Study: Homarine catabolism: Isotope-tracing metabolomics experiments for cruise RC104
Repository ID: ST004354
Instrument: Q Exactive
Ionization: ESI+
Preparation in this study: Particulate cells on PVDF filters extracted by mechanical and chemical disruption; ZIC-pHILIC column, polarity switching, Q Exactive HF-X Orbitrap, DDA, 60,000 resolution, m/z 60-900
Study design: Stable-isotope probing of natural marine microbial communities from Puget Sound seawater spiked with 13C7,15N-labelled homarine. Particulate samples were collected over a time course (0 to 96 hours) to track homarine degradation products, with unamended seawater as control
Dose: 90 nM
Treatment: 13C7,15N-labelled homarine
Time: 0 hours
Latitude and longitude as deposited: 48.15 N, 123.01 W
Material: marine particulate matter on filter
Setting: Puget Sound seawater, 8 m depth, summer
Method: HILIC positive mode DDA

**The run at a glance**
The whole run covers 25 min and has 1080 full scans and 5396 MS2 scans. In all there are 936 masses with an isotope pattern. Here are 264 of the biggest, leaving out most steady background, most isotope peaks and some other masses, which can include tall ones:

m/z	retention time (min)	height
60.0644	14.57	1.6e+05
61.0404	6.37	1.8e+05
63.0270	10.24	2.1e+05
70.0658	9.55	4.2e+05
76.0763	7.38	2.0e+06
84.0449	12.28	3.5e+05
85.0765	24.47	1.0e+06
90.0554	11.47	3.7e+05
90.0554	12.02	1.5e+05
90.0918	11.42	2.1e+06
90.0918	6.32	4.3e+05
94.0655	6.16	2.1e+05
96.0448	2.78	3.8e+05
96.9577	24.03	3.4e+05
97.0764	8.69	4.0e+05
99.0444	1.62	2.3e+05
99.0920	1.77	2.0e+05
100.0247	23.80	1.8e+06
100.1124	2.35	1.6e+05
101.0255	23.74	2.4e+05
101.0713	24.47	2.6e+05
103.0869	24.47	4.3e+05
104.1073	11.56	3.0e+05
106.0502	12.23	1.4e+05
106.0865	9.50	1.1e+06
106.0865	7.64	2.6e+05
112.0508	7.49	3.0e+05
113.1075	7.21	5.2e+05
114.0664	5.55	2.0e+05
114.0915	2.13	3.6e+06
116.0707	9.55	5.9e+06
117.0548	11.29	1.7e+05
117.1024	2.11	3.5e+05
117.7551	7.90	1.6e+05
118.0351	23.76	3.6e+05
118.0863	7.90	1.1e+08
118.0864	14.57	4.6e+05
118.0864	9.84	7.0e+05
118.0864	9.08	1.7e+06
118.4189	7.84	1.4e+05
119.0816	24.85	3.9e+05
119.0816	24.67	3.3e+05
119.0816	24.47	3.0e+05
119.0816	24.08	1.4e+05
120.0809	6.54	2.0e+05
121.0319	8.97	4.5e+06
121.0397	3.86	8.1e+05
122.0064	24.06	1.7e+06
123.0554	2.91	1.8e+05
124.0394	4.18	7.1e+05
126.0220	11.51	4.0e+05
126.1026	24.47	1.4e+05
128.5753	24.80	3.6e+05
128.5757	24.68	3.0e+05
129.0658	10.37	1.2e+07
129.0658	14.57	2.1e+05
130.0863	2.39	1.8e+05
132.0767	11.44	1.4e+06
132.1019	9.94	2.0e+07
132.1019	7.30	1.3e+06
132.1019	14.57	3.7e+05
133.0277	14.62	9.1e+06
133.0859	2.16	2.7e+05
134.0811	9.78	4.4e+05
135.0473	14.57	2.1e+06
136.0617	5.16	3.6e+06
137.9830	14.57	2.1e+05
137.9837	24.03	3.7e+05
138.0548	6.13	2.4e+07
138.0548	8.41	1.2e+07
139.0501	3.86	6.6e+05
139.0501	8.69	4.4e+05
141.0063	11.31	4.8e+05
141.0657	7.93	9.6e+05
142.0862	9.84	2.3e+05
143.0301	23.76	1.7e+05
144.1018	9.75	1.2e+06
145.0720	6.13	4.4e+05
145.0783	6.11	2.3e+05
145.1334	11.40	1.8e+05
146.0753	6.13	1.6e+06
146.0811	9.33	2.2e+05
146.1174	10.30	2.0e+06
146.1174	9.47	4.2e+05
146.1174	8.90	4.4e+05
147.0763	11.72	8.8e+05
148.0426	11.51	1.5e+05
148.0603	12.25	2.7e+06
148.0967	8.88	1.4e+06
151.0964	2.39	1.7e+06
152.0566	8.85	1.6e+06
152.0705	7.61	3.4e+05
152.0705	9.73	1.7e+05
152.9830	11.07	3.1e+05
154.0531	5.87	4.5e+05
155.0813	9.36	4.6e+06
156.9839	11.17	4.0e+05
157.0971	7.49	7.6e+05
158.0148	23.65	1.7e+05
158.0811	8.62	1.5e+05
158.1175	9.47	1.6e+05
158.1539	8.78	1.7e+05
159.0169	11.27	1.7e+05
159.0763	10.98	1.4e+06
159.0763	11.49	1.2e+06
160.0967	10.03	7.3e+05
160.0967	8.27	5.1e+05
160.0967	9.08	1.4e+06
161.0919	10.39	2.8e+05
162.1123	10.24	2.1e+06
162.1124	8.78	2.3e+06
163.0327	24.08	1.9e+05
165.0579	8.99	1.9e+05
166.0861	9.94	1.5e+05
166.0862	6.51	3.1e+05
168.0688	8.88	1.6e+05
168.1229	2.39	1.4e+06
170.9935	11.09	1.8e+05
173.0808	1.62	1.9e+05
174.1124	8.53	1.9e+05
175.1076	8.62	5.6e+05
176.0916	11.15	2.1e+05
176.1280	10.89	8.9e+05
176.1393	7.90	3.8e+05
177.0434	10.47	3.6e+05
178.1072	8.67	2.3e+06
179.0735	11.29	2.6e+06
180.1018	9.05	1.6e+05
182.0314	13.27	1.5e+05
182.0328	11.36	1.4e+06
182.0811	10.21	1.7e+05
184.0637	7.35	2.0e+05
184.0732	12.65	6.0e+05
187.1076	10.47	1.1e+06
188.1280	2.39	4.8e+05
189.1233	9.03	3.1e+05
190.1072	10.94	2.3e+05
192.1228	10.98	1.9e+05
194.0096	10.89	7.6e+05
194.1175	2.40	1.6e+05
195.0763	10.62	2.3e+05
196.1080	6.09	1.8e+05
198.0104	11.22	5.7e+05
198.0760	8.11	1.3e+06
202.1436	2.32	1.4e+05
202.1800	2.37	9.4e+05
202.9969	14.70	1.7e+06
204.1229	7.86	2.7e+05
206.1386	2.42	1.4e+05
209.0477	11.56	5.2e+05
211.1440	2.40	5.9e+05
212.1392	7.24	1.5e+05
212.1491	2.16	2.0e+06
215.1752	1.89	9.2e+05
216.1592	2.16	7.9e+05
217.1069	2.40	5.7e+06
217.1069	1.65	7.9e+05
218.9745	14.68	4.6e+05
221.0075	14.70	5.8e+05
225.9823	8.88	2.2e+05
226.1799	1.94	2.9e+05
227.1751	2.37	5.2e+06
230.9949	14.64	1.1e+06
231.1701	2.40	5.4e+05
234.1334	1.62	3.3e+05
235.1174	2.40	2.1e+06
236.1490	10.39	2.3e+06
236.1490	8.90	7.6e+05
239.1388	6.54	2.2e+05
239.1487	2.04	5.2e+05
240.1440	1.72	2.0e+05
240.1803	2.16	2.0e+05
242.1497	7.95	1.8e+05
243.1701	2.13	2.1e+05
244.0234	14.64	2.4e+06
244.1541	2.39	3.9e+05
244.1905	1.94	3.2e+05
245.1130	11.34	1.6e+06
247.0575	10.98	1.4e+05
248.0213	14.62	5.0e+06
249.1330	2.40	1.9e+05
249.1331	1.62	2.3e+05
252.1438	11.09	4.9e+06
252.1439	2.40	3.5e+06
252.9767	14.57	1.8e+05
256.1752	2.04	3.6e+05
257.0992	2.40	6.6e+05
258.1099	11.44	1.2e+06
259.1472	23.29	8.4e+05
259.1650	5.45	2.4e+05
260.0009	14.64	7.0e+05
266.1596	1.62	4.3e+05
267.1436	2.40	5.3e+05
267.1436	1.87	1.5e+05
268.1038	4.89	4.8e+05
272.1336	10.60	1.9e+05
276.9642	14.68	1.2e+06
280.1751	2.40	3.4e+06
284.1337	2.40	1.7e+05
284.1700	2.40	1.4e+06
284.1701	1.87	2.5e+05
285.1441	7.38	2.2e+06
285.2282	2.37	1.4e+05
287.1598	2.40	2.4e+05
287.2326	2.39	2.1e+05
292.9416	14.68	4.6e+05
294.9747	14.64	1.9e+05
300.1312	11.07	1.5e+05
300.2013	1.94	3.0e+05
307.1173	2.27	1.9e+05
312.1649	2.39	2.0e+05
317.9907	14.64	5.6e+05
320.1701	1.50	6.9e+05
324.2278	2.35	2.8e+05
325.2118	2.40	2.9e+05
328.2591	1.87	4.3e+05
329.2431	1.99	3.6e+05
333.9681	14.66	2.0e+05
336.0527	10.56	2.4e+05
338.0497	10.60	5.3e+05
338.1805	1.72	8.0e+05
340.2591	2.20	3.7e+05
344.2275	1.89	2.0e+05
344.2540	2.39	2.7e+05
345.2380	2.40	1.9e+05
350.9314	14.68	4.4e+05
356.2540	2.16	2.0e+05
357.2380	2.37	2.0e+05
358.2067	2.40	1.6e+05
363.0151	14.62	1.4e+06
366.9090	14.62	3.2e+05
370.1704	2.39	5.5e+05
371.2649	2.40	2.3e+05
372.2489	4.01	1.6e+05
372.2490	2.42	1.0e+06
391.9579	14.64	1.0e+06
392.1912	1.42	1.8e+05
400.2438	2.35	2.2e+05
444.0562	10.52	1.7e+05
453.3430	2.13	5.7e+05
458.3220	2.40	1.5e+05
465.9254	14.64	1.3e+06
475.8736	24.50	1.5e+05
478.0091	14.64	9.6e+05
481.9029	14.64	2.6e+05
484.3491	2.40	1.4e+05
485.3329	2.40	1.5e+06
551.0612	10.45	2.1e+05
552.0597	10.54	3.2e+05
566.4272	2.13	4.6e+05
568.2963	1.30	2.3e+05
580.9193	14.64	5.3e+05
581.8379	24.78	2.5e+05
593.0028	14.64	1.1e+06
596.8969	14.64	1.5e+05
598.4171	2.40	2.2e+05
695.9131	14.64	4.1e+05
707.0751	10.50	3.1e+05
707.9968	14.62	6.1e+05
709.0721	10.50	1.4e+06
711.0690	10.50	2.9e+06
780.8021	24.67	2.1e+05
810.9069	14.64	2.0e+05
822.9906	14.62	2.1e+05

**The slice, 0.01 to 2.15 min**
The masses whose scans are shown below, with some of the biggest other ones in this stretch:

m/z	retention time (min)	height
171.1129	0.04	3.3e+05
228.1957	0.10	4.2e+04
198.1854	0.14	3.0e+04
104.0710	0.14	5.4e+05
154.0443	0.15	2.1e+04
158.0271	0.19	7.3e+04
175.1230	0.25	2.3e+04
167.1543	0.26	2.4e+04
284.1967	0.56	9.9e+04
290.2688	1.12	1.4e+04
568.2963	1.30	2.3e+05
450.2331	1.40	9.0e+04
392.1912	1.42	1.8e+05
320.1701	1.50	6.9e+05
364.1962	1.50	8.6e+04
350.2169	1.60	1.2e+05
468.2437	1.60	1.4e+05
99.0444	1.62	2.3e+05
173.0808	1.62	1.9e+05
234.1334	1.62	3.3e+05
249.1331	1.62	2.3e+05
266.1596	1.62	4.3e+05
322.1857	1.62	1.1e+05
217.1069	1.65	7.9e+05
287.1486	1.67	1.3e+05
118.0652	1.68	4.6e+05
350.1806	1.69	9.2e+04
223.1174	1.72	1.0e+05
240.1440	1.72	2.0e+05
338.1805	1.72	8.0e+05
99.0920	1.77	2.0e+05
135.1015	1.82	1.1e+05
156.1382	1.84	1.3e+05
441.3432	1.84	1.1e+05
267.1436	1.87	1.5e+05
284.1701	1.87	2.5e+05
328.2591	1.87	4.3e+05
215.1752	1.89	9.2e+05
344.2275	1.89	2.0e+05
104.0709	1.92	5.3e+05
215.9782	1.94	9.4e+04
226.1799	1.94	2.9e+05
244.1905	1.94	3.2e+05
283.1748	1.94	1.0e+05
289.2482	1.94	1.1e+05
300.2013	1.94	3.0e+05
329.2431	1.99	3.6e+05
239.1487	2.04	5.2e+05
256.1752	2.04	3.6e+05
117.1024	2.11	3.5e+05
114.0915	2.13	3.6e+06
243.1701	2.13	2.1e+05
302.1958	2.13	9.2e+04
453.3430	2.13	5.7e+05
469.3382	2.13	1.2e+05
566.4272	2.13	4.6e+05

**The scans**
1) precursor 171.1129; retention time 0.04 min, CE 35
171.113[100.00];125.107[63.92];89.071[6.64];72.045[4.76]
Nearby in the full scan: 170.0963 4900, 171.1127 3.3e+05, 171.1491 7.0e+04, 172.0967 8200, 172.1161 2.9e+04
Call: C8H15N2O2+; most likely C8H14N2O2 as [M+H]+. No structure assigned.
Assigned peaks: m/z 72.045 C3H6NO+ (loss of C5H9NO); m/z 89.071 C3H9N2O+ (loss of C5H6O); m/z 125.107 C7H13N2+ (loss of CH2O2); m/z 171.113 precursor

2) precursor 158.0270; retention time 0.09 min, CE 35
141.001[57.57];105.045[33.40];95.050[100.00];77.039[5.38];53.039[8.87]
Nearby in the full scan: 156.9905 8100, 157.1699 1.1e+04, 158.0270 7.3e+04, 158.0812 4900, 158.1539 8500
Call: C6H7NO2S, seen as [M+H]+. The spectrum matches Benzenesulfonamide, N=S(=O)(O)c1ccccc1 (MSI level 2).
Assigned peaks: m/z 53.039 C4H5+ (loss of C2H3NO2S); m/z 77.039 C6H5+ phenyl; m/z 95.050 C6H7O+ (loss of HNOS); m/z 141.001 C6H5O2S+ (loss of NH3)

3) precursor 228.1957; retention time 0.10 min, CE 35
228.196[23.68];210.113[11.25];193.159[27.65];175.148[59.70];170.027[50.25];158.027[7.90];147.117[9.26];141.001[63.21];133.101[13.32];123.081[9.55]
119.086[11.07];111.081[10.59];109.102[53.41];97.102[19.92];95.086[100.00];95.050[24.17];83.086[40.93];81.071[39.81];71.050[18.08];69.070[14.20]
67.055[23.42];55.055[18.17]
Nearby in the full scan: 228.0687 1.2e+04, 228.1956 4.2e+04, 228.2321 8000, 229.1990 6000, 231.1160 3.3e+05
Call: The ion is C13H26NO2+.
Assigned peaks: m/z 55.055 C4H7+ (loss of C9H19NO2); m/z 67.055 C5H7+ (loss of C8H19NO2); m/z 69.070 C5H9+ (loss of C8H17NO2); m/z 71.050 C4H7O+ (loss of C9H19NO); m/z 81.071 C6H9+ (loss of C7H17NO2); m/z 83.086 C6H11+ (loss of C7H15NO2); m/z 95.050 C6H7O+; m/z 95.086 C7H11+ (loss of C6H15NO2); m/z 97.102 C7H13+ (loss of C6H13NO2); m/z 109.102 C8H13+ (loss of C5H13NO2); m/z 111.081 C7H11O+ (loss of C6H15NO); m/z 119.086 C9H11+; m/z 123.081 C8H11O+; m/z 133.101 C10H13+; m/z 147.117 C11H15+; m/z 175.148 C13H19+ (loss of 2 H2O + NH3); m/z 193.159 C13H21O+ (loss of H2O + NH3); m/z 228.196 precursor

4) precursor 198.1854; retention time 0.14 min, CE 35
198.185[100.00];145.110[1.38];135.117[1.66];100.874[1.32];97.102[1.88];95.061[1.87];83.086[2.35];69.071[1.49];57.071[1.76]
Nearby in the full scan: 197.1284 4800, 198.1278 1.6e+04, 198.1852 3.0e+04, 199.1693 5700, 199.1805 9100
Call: The ion is C12H24NO+.
Assigned peaks: m/z 57.071 C4H9+ (loss of C8H15NO); m/z 69.071 C5H9+ (loss of C7H15NO); m/z 83.086 C6H11+ (loss of C6H13NO); m/z 97.102 C7H13+ (loss of C5H11NO); m/z 135.117 C10H15+; m/z 198.185 precursor

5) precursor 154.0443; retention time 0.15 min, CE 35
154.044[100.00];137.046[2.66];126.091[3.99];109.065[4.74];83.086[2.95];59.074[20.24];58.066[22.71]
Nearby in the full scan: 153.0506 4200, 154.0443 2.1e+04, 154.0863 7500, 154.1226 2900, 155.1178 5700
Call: By mass alone: 109.065 C7H9O+. No confident formula. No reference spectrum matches.

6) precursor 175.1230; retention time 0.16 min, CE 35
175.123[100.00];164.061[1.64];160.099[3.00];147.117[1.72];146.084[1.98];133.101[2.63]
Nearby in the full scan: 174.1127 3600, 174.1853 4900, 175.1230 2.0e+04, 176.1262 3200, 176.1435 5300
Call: The ion is C11H15N2+.
Assigned peaks: m/z 133.101 C10H13+ (loss of CH2N2); m/z 146.084 C9H10N2+•; m/z 160.099 C10H12N2+•; m/z 175.123 precursor
Possible structures for C11H14N2 [M+H]+ (probability): 3-ethyl-1-methylindol-2-amine, CCc1c(N)n(C)c2ccccc12, p=0.11; 7-ethyl-N-methyl-1H-indol-4-amine, CCc1ccc(NC)c2cc[nH]c12, p=0.04; other, p=0.85

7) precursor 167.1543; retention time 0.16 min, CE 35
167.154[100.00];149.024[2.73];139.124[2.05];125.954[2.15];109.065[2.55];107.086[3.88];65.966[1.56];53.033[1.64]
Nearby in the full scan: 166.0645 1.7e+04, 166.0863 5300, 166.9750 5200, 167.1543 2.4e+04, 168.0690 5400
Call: Tentative composition C10H19N2+. A better scan would help confirm this.

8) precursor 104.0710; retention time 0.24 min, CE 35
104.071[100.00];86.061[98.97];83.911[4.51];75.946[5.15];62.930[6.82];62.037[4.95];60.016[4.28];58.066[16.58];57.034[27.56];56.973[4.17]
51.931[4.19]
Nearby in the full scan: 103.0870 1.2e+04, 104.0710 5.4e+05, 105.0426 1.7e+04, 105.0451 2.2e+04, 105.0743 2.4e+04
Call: Likely 3-aminoisobutanoic acid, CC(CN)C(=O)O (C4H9NO2, [M+H]+).
Assigned peaks: m/z 57.034 C3H5O+ (loss of CH5NO); m/z 58.066 C3H8N+ (loss of CH2O2); m/z 86.061 C4H8NO+ (loss of H2O); m/z 104.071 precursor
Possible structures for C4H9NO2 [M+H]+ (probability): 3-aminoisobutanoic acid, CC(CN)C(=O)O, p=0.79; other, p=0.21

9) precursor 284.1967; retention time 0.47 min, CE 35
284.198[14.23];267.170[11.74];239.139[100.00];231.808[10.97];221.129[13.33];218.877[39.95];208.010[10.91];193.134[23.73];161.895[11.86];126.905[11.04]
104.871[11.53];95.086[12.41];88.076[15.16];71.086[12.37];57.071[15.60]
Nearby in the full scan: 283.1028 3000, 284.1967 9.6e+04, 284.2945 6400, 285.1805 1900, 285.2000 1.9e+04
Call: The ion is C14H26N3O3+.
Assigned peaks: m/z 57.071 C4H9+; m/z 71.086 C5H11+; m/z 88.076 C4H10NO+ (loss of C10H16N2O2); m/z 95.086 C7H11+ (loss of C7H15N3O3); m/z 193.134 C11H17N2O+ (loss of C3H9NO2); m/z 221.129 C12H17N2O2+; m/z 239.139 C12H19N2O3+ (loss of C2H7N); m/z 267.170 C14H23N2O3+ (loss of NH3); m/z 284.198 precursor

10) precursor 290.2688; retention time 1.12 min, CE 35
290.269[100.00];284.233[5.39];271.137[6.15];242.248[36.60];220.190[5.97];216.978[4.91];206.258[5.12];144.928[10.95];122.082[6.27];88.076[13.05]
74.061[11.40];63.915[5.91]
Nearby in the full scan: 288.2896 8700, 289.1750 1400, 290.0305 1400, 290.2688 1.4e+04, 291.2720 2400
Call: The ion is C16H36NO3+.
Assigned peaks: m/z 74.061 C3H8NO+; m/z 88.076 C4H10NO+; m/z 122.082 C4H12NO3+ (loss of C12H24); m/z 242.248 C15H32NO+ (loss of CH4O2); m/z 290.269 precursor

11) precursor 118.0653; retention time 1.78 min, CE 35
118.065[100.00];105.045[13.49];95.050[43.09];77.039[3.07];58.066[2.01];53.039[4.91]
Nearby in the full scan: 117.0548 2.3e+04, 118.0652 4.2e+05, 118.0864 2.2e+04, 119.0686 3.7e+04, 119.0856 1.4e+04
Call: Tentative composition C8H8N+.

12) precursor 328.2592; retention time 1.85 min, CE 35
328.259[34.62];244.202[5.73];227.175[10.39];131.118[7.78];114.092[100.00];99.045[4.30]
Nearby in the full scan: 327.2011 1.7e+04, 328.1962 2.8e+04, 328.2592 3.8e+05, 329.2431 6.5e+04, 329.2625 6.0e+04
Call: C17H34N3O3+; most likely C17H33N3O3 as [M+H]+. No structure assigned.
Assigned peaks: m/z 99.045 C5H7O2+; m/z 114.092 C6H12NO+; m/z 131.118 C6H15N2O+ (loss of C11H19NO2); m/z 227.175 C12H23N2O2+ (loss of C5H11NO); m/z 244.202 C12H26N3O2+ (loss of C5H8O); m/z 328.259 precursor
Possible structures for C17H33N3O3 [M+H]+ (probability): CCCCC(=O)NCCCCCC(=O)NCCCCCC(N)=O (in silico), p=0.15; other, p=0.85

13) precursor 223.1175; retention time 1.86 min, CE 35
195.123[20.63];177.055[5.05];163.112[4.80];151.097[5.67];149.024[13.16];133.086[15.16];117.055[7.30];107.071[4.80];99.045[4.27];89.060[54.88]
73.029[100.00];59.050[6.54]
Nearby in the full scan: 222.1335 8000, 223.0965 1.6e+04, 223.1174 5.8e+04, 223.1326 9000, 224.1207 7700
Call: Likely 2-[2-[2-(2-hydroxyethoxy)ethoxy]ethoxy]ethyl formate, O=COCCOCCOCCOCCO (C9H18O6, [M+H]+). Likely class: Carboxylic acids and derivatives.
Assigned peaks: m/z 59.050 C3H7O+ (loss of C6H12O5); m/z 73.029 C3H5O2+ (loss of C6H14O4); m/z 89.060 C4H9O2+ (piece *CCOCCO); m/z 99.045 C5H7O2+; m/z 107.071 C4H11O3+ (loss of C5H8O3); m/z 117.055 C5H9O3+ (loss of C4H10O3); m/z 133.086 C6H13O3+ (piece *CCOCCOCCO); m/z 151.097 C6H15O4+ (loss of C3H4O2); m/z 195.123 C8H19O5+ (loss of CO)
Possible structures for C9H18O6 [M+H]+ (probability): 2-[2-[2-(2-hydroxyethoxy)ethoxy]ethoxy]ethyl formate, O=COCCOCCOCCOCCO, p=0.74; other, p=0.26

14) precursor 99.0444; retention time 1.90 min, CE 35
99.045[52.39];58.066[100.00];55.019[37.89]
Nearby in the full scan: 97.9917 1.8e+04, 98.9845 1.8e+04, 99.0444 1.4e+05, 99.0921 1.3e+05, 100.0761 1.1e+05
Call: The ion is C5H7O2+. May be an in-source fragment. The spectrum may be mixed.

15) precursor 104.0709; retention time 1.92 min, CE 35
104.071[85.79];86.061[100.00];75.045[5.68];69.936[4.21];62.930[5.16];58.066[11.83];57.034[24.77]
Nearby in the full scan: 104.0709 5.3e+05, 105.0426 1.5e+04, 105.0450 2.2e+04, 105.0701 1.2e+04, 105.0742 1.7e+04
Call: Likely 3-aminoisobutanoic acid, CC(CN)C(=O)O (C4H9NO2, [M+H]+).
Assigned peaks: m/z 57.034 C3H5O+ (loss of CH5NO); m/z 58.066 C3H8N+ (loss of CH2O2); m/z 75.045 C3H7O2+ (loss of CH3N); m/z 86.061 C4H8NO+ (loss of H2O); m/z 104.071 precursor
Possible structures for C4H9NO2 [M+H]+ (probability): 3-aminoisobutanoic acid, CC(CN)C(=O)O, p=0.80; other, p=0.20

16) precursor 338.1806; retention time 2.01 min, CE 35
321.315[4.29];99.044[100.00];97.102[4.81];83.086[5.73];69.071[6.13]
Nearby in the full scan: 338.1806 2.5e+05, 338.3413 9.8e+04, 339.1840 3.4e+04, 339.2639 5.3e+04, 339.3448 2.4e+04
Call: Tentatively C=CC(=O)OCCOCCOCCOCCOCCC(=O)O (C14H24O8, [M+NH4]+). Likely class: Carboxylic acids and derivatives.
Assigned peaks: m/z 69.071 C5H9+; m/z 83.086 C6H11+; m/z 97.102 C7H13+; m/z 99.044 C5H7O2+
Possible structures for C14H24O8 [M+NH4]+ (probability): C=CC(=O)OCCOCCOCCOCCOCCC(=O)O, p=0.64; C=C1C(=O)OCCOCCOCCOCCOCCOC1O (in silico), p=0.03; other, p=0.33

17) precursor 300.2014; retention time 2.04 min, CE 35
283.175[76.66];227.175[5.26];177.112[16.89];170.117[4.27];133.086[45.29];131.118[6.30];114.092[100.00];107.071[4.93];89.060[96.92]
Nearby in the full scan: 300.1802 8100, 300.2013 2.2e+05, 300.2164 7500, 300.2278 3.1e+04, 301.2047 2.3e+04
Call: The ion is C12H30NO7+.
Assigned peaks: m/z 89.060 C4H9O2+; m/z 107.071 C4H11O3+ (loss of C8H19NO4); m/z 133.086 C6H13O3+; m/z 170.117 C9H16NO2+

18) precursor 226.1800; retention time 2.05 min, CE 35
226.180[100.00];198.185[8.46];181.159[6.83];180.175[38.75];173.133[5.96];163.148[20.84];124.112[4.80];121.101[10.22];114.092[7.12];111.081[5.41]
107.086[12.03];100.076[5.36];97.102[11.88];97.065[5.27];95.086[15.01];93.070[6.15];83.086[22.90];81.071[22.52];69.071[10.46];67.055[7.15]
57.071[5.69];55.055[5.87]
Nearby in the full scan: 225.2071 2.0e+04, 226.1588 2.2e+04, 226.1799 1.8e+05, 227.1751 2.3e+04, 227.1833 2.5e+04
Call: The ion is C13H24NO2+.
Assigned peaks: m/z 55.055 C4H7+ (loss of C9H17NO2); m/z 57.071 C4H9+ (loss of C9H15NO2); m/z 67.055 C5H7+ (loss of C8H17NO2); m/z 69.071 C5H9+ (loss of C8H15NO2); m/z 81.071 C6H9+ (loss of C7H15NO2); m/z 83.086 C6H11+ (loss of C7H13NO2); m/z 93.070 C7H9+ (loss of C6H15NO2); m/z 95.086 C7H11+ (loss of C6H13NO2); m/z 97.065 C6H9O+ (loss of C7H15NO); m/z 97.102 C7H13+ (loss of C6H11NO2); m/z 100.076 C5H10NO+ (loss of C8H14O); m/z 107.086 C8H11+ (loss of C5H13NO2); m/z 111.081 C7H11O+ (loss of C6H13NO); m/z 114.092 C6H12NO+ (loss of C7H12O); m/z 121.101 C9H13+ (loss of C4H11NO2); m/z 124.112 C8H14N+ (loss of C5H10O2); m/z 163.148 C12H19+ (loss of CH5NO2); m/z 173.133 C13H17+ (loss of 2 H2O + NH3); m/z 180.175 C12H22N+ (loss of CH2O2); m/z 181.159 C12H21O+ (loss of CH3NO); m/z 198.185 C12H24NO+ (loss of CO); m/z 226.180 precursor

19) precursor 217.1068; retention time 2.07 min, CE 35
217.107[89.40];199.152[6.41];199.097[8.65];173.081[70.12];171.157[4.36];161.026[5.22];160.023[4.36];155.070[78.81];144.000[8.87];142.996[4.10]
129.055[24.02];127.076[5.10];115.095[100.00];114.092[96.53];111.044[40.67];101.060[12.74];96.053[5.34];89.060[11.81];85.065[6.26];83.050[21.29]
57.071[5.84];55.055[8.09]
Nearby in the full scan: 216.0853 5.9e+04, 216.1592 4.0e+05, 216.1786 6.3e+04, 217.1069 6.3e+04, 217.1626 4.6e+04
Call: Tentative composition C10H17O5+. The spectrum may be mixed.
Assigned peaks: m/z 55.055 C4H7+ (loss of C6H10O5); m/z 57.071 C4H9+ (loss of C6H8O5); m/z 83.050 C5H7O+ (loss of C5H10O4); m/z 85.065 C5H9O+ (loss of C5H8O4); m/z 89.060 C4H9O2+ (loss of C6H8O3); m/z 101.060 C5H9O2+ (loss of C5H8O3); m/z 111.044 C6H7O2+ (loss of C4H10O3); m/z 127.076 C7H11O2+ (loss of C3H6O3); m/z 129.055 C6H9O3+ (loss of C4H8O2); m/z 155.070 C8H11O3+ (loss of C2H6O2); m/z 173.081 C8H13O4+ (loss of C2H4O); m/z 199.097 C10H15O4+ (loss of H2O); m/z 217.107 precursor

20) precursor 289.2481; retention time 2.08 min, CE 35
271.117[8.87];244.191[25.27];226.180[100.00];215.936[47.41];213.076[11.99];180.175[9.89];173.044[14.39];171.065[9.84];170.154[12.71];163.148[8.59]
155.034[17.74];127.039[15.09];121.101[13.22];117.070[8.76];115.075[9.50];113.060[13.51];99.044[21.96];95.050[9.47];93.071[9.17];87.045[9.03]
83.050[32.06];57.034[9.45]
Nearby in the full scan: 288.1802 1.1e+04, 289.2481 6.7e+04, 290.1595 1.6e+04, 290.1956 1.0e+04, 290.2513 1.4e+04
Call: Neutral losses: C2H7N to 244.191. By mass alone: 170.154 C10H20NO+, 115.075 C6H11O2+, 87.045 C4H7O2+, 83.050 C5H7O+, 57.034 C3H5O+. No confident formula. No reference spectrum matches.

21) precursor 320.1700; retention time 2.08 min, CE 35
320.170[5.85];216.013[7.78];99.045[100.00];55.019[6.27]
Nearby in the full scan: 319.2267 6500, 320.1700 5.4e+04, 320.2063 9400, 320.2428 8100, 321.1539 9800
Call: Likely Tetraethylene glycol diacrylate, C=CC(=O)OCCOCCOCCOCCOC(=O)C=C (C14H22O7, [M+NH4]+).
Assigned peaks: m/z 55.019 C3H3O+; m/z 99.045 C5H7O2+ (piece *CCOC(=O)C=C); m/z 320.170 precursor
Possible structures for C14H22O7 [M+NH4]+ (probability): Tetraethylene glycol diacrylate, C=CC(=O)OCCOCCOCCOCCOC(=O)C=C, p=0.73; other, p=0.27

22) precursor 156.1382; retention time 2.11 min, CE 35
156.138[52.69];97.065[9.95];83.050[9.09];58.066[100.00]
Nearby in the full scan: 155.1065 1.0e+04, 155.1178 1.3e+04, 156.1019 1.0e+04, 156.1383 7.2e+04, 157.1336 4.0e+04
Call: Likely Triacetonamine, CC1(C)CC(=O)CC(C)(C)N1 (C9H17NO, [M+H]+).
Assigned peaks: m/z 58.066 C3H8N+ (loss of C6H10O); m/z 83.050 C5H7O+ (loss of C4H11N); m/z 97.065 C6H9O+ (loss of C3H9N); m/z 156.138 precursor
Possible structures for C9H17NO [M+H]+ (probability): Triacetonamine, CC1(C)CC(=O)CC(C)(C)N1, p=0.82; other, p=0.18

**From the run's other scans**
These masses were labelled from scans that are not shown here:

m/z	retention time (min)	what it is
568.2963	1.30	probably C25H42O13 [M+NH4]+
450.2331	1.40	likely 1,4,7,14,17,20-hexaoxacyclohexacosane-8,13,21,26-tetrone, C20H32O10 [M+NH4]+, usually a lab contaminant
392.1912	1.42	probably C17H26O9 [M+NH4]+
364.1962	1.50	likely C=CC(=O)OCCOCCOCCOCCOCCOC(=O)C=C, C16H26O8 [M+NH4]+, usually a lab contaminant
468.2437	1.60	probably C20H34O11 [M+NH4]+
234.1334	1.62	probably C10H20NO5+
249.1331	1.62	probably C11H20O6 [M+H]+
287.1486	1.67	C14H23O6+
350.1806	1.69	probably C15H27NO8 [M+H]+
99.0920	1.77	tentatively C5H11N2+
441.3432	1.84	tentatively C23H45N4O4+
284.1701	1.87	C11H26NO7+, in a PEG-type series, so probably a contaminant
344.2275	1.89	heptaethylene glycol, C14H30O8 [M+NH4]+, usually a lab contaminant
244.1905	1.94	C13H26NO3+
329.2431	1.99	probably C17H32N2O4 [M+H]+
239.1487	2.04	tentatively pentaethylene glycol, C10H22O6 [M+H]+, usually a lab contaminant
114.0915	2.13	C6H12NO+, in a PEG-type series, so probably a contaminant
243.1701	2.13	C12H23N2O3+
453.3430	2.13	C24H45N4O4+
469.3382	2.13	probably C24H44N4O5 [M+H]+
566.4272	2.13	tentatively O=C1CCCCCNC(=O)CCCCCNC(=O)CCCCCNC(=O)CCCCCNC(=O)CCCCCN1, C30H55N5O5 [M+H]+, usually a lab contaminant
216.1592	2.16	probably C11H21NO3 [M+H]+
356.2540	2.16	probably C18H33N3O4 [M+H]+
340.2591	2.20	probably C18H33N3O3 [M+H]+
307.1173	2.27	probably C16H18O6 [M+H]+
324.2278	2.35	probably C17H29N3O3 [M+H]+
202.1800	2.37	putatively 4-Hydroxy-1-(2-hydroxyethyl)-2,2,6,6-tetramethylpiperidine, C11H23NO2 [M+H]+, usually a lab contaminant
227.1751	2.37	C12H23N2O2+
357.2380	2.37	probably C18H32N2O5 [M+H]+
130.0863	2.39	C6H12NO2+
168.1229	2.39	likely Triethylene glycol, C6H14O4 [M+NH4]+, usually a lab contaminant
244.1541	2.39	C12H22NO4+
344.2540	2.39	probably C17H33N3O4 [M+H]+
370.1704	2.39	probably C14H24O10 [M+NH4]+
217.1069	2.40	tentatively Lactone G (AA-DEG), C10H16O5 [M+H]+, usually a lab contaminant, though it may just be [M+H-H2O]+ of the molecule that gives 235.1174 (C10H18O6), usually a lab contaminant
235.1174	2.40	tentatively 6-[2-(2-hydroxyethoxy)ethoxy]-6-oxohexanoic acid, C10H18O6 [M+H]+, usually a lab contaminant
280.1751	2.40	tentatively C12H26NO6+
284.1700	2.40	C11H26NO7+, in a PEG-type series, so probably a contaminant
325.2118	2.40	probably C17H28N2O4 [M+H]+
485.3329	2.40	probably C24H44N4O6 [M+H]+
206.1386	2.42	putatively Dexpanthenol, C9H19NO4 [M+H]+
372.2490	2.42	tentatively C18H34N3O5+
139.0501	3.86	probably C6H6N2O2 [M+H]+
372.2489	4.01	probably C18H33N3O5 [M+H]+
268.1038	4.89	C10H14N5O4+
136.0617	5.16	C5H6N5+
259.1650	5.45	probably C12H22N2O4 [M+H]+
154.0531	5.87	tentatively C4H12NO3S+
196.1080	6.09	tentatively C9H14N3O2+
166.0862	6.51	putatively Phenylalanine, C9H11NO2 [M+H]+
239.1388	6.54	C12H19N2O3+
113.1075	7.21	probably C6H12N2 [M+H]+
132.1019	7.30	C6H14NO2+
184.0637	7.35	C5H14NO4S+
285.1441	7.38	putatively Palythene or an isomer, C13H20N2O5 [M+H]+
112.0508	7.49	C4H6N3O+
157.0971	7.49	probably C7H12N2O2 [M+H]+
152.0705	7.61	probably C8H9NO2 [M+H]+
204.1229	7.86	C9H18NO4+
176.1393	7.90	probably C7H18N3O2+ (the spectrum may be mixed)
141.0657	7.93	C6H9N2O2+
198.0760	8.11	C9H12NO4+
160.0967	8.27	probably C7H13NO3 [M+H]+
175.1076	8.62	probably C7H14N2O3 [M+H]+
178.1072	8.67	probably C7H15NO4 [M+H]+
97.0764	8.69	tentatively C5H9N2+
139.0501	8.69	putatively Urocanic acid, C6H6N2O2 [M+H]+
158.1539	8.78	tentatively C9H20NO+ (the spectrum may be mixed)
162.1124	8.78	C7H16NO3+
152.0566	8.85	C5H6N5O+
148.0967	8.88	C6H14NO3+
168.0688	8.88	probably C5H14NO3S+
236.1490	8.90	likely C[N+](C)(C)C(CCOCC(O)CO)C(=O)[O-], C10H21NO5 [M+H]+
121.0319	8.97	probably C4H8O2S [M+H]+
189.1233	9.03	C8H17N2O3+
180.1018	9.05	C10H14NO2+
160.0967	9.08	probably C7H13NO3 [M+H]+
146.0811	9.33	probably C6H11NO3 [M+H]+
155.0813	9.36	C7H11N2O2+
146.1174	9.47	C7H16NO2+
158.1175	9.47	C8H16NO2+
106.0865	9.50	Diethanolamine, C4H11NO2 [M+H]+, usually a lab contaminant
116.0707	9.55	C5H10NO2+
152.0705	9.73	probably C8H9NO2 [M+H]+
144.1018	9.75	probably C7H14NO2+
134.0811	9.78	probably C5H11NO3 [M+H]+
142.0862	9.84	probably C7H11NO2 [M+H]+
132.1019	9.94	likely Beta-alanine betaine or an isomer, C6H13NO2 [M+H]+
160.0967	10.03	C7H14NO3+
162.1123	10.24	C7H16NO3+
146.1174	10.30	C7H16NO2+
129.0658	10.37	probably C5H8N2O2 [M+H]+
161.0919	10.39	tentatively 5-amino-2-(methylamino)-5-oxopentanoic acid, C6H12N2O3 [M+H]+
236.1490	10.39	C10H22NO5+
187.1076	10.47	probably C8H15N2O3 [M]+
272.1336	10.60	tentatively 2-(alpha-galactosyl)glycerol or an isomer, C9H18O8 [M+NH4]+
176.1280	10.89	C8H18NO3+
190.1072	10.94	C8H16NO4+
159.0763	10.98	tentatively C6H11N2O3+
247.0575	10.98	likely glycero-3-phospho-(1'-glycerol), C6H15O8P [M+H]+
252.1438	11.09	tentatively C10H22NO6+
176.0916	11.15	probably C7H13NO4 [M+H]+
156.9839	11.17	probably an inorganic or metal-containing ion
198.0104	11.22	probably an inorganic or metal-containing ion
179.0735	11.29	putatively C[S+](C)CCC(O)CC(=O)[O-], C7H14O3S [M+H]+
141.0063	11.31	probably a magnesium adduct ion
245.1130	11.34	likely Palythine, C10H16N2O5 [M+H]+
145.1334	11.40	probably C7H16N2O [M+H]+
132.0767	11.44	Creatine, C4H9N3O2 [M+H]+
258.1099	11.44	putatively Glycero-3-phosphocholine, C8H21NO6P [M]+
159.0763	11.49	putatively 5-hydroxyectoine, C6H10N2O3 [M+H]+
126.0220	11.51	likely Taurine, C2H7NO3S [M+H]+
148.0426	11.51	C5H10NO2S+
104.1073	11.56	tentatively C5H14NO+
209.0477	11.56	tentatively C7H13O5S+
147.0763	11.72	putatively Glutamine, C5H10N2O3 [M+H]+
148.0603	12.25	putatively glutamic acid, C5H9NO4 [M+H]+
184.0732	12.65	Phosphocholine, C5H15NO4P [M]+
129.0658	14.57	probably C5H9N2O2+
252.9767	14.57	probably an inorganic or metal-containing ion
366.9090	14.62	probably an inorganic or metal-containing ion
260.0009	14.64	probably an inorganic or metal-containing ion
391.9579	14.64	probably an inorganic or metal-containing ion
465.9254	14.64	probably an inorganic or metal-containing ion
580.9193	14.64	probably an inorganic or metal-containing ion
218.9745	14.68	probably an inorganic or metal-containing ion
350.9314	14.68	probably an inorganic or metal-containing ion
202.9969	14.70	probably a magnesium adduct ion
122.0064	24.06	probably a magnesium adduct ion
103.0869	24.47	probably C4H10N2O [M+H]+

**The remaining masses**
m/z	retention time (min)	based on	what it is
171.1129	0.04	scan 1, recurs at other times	probably C8H14N2O2 [M+H]+ (perhaps background, or a peak's tail)
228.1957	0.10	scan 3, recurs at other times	C13H26NO2+ (perhaps background, or a peak's tail)
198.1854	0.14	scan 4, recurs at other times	C12H24NO+ (perhaps background, or a peak's tail)
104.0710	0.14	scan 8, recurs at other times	likely 3-aminoisobutanoic acid, C4H9NO2 [M+H]+ (perhaps background, or a peak's tail)
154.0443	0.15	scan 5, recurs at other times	unknown (perhaps background, or a peak's tail)
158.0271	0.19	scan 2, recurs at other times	putatively Benzenesulfonamide, C6H7NO2S [M+H]+ (perhaps background, or a peak's tail)
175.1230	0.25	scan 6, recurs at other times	C11H15N2+ (perhaps background, or a peak's tail)
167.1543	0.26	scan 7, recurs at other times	tentatively C10H19N2+ (perhaps background, or a peak's tail)
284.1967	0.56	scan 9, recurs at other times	C14H26N3O3+ (perhaps background, or a peak's tail)
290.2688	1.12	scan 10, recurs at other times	C16H36NO3+ (perhaps background, or a peak's tail)
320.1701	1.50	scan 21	likely Tetraethylene glycol diacrylate, C14H22O7 [M+NH4]+, usually a lab contaminant
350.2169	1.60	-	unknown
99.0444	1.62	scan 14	probably C5H7O2+ (the spectrum may be mixed)
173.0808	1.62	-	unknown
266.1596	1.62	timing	probably [M+NH4]+ of the molecule that gives 249.1331 (C11H20O6)
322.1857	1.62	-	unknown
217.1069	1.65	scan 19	tentatively C10H17O5+ (the spectrum may be mixed)
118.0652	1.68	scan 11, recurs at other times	tentatively C8H8N+ (perhaps background, or a peak's tail)
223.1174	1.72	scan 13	likely 2-[2-[2-(2-hydroxyethoxy)ethoxy]ethoxy]ethyl formate, C9H18O6 [M+H]+, usually a lab contaminant
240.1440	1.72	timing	probably [M+NH4]+ of the molecule that gives 223.1174 (C9H18O6), usually a lab contaminant
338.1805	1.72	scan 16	tentatively C=CC(=O)OCCOCCOCCOCCOCCC(=O)O, C14H24O8 [M+NH4]+, usually a lab contaminant
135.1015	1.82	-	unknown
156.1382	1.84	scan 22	likely Triacetonamine, C9H17NO [M+H]+, usually a lab contaminant
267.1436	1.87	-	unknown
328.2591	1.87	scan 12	probably C17H33N3O3 [M+H]+
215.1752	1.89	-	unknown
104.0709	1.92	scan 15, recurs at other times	likely 3-aminoisobutanoic acid, C4H9NO2 [M+H]+ (perhaps background, or a peak's tail)
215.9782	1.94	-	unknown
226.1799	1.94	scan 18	C13H24NO2+
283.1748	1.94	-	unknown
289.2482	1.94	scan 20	unknown
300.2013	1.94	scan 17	C12H30NO7+, in a PEG-type series, so probably a contaminant
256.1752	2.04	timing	probably [M+NH4]+ of the molecule that gives 239.1487 (tentatively pentaethylene glycol), usually a lab contaminant
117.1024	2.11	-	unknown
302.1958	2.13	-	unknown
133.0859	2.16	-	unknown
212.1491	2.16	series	likely an ethoxylated polymer, one of a series 44.026 Da apart in neutral mass
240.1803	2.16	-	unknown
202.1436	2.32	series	likely an ethoxylated polymer, one of a series 44.026 Da apart in neutral mass
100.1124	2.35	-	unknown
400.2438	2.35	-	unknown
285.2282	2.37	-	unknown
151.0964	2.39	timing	probably [M+H]+ of the molecule that gives 168.1229 (likely Triethylene glycol), usually a lab contaminant
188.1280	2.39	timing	probably [M+H-H2O]+ of the molecule that gives 206.1386 (putatively Dexpanthenol)
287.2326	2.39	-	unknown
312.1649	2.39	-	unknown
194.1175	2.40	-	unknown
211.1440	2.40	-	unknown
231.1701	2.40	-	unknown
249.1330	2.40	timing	probably [M+H-H2O]+ of the molecule that gives 284.1700 (C11H22O7), in a PEG-type series, so probably a contaminant
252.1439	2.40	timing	probably [M+NH4]+ of the molecule that gives 235.1174 (C10H18O6), usually a lab contaminant
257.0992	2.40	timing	probably [M+Na]+ of the molecule that gives 235.1174 (C10H18O6), usually a lab contaminant
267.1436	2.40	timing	probably [M+H]+ of the molecule that gives 284.1700 (C11H22O7), in a PEG-type series, so probably a contaminant
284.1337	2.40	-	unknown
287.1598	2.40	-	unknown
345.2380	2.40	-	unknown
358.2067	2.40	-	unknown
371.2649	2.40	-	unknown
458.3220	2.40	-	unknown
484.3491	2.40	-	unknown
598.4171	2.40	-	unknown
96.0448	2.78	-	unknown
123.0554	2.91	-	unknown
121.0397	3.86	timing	probably [M+H-H2O]+ of the molecule that gives 139.0501 (C6H6N2O2)
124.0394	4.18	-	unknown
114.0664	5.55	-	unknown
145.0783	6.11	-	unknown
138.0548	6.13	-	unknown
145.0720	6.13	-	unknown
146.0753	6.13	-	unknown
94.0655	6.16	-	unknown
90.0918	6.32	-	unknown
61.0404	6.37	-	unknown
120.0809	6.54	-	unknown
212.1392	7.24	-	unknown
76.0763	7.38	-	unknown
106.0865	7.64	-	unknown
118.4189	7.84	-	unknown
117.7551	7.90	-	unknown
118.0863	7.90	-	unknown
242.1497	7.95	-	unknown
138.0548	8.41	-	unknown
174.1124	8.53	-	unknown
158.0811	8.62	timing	probably [M+H-NH3]+ of the molecule that gives 175.1076 (C7H14N2O3)
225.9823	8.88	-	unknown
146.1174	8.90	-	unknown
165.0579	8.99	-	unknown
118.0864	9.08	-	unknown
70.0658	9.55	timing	probably [M+H-2H2O]+ of the molecule that gives 106.0865 (Diethanolamine), usually a lab contaminant
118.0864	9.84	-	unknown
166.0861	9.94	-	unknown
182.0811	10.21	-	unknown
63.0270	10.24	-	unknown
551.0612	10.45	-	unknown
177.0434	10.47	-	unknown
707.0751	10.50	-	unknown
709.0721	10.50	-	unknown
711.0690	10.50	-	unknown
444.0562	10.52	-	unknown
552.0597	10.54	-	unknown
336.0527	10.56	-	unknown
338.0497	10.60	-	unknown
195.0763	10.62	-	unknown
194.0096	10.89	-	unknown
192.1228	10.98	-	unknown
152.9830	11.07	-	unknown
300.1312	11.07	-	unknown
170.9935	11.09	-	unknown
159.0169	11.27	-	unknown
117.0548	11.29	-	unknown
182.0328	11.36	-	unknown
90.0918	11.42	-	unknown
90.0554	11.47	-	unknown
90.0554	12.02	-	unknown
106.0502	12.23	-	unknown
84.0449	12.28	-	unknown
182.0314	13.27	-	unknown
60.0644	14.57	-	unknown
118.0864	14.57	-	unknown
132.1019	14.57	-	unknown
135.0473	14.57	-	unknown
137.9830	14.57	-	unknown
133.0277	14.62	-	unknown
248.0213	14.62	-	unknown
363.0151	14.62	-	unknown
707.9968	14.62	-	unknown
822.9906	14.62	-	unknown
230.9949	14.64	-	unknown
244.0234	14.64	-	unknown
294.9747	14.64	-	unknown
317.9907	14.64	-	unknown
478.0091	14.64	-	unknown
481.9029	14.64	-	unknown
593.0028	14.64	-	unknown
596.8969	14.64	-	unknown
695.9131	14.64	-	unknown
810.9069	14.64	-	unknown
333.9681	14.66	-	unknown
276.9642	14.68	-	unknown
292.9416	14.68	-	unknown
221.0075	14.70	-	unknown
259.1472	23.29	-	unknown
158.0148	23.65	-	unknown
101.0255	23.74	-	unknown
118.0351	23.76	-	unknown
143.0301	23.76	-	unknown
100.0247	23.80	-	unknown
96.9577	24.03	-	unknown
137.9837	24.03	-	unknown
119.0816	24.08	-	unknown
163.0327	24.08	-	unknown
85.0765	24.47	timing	probably [M+H-H2O]+ of the molecule that gives 103.0869 (C4H10N2O)
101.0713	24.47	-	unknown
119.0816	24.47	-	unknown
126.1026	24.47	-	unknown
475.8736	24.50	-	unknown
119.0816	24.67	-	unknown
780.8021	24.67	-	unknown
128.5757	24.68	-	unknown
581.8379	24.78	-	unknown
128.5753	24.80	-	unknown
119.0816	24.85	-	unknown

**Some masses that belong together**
- At 1.62 min, 2 masses probably come from one molecule, C11H20O6: 249.1331 [M+H]+ and 266.1596 [M+NH4]+.
- At 1.72 min, 2 masses probably come from one molecule, likely 2-[2-[2-(2-hydroxyethoxy)ethoxy]ethoxy]ethyl formate (C9H18O6), usually a lab contaminant: 223.1174 [M+H]+ and 240.1440 [M+NH4]+.
- At 2.04 min, 2 masses probably come from one molecule, tentatively pentaethylene glycol (C10H22O6), usually a lab contaminant: 239.1487 [M+H]+ and 256.1752 [M+NH4]+.
- At 2.39 min, 2 masses probably come from one molecule, likely Triethylene glycol (C6H14O4), usually a lab contaminant: 168.1229 [M+NH4]+ and 151.0964 [M+H]+.
- At 2.40 min, 3 masses probably come from one molecule, tentatively 6-[2-(2-hydroxyethoxy)ethoxy]-6-oxohexanoic acid (C10H18O6), usually a lab contaminant: 235.1174 [M+H]+, 257.0992 [M+Na]+ and 252.1439 [M+NH4]+.
- At 2.40 min, 3 masses probably come from one molecule, C11H22O7, in a PEG-type series, so probably a contaminant: 284.1700 [M+NH4]+, 267.1436 [M+H]+ and 249.1330 [M+H-H2O]+.
- At 2.42 min, 2 masses probably come from one molecule, putatively Dexpanthenol (C9H19NO4): 206.1386 [M+H]+ and 188.1280 [M+H-H2O]+.
- At 3.86 min, 2 masses probably come from one molecule, C6H6N2O2: 139.0501 [M+H]+ and 121.0397 [M+H-H2O]+.
- At 8.62 min, 2 masses probably come from one molecule, C7H14N2O3: 175.1076 [M+H]+ and 158.0811 [M+H-NH3]+.
- At 9.50 min, 2 masses probably come from one molecule, Diethanolamine (C4H11NO2), usually a lab contaminant: 106.0865 [M+H]+ and 70.0658 [M+H-2H2O]+.
- At 24.47 min, 2 masses probably come from one molecule, C4H10N2O: 103.0869 [M+H]+ and 85.0765 [M+H-H2O]+.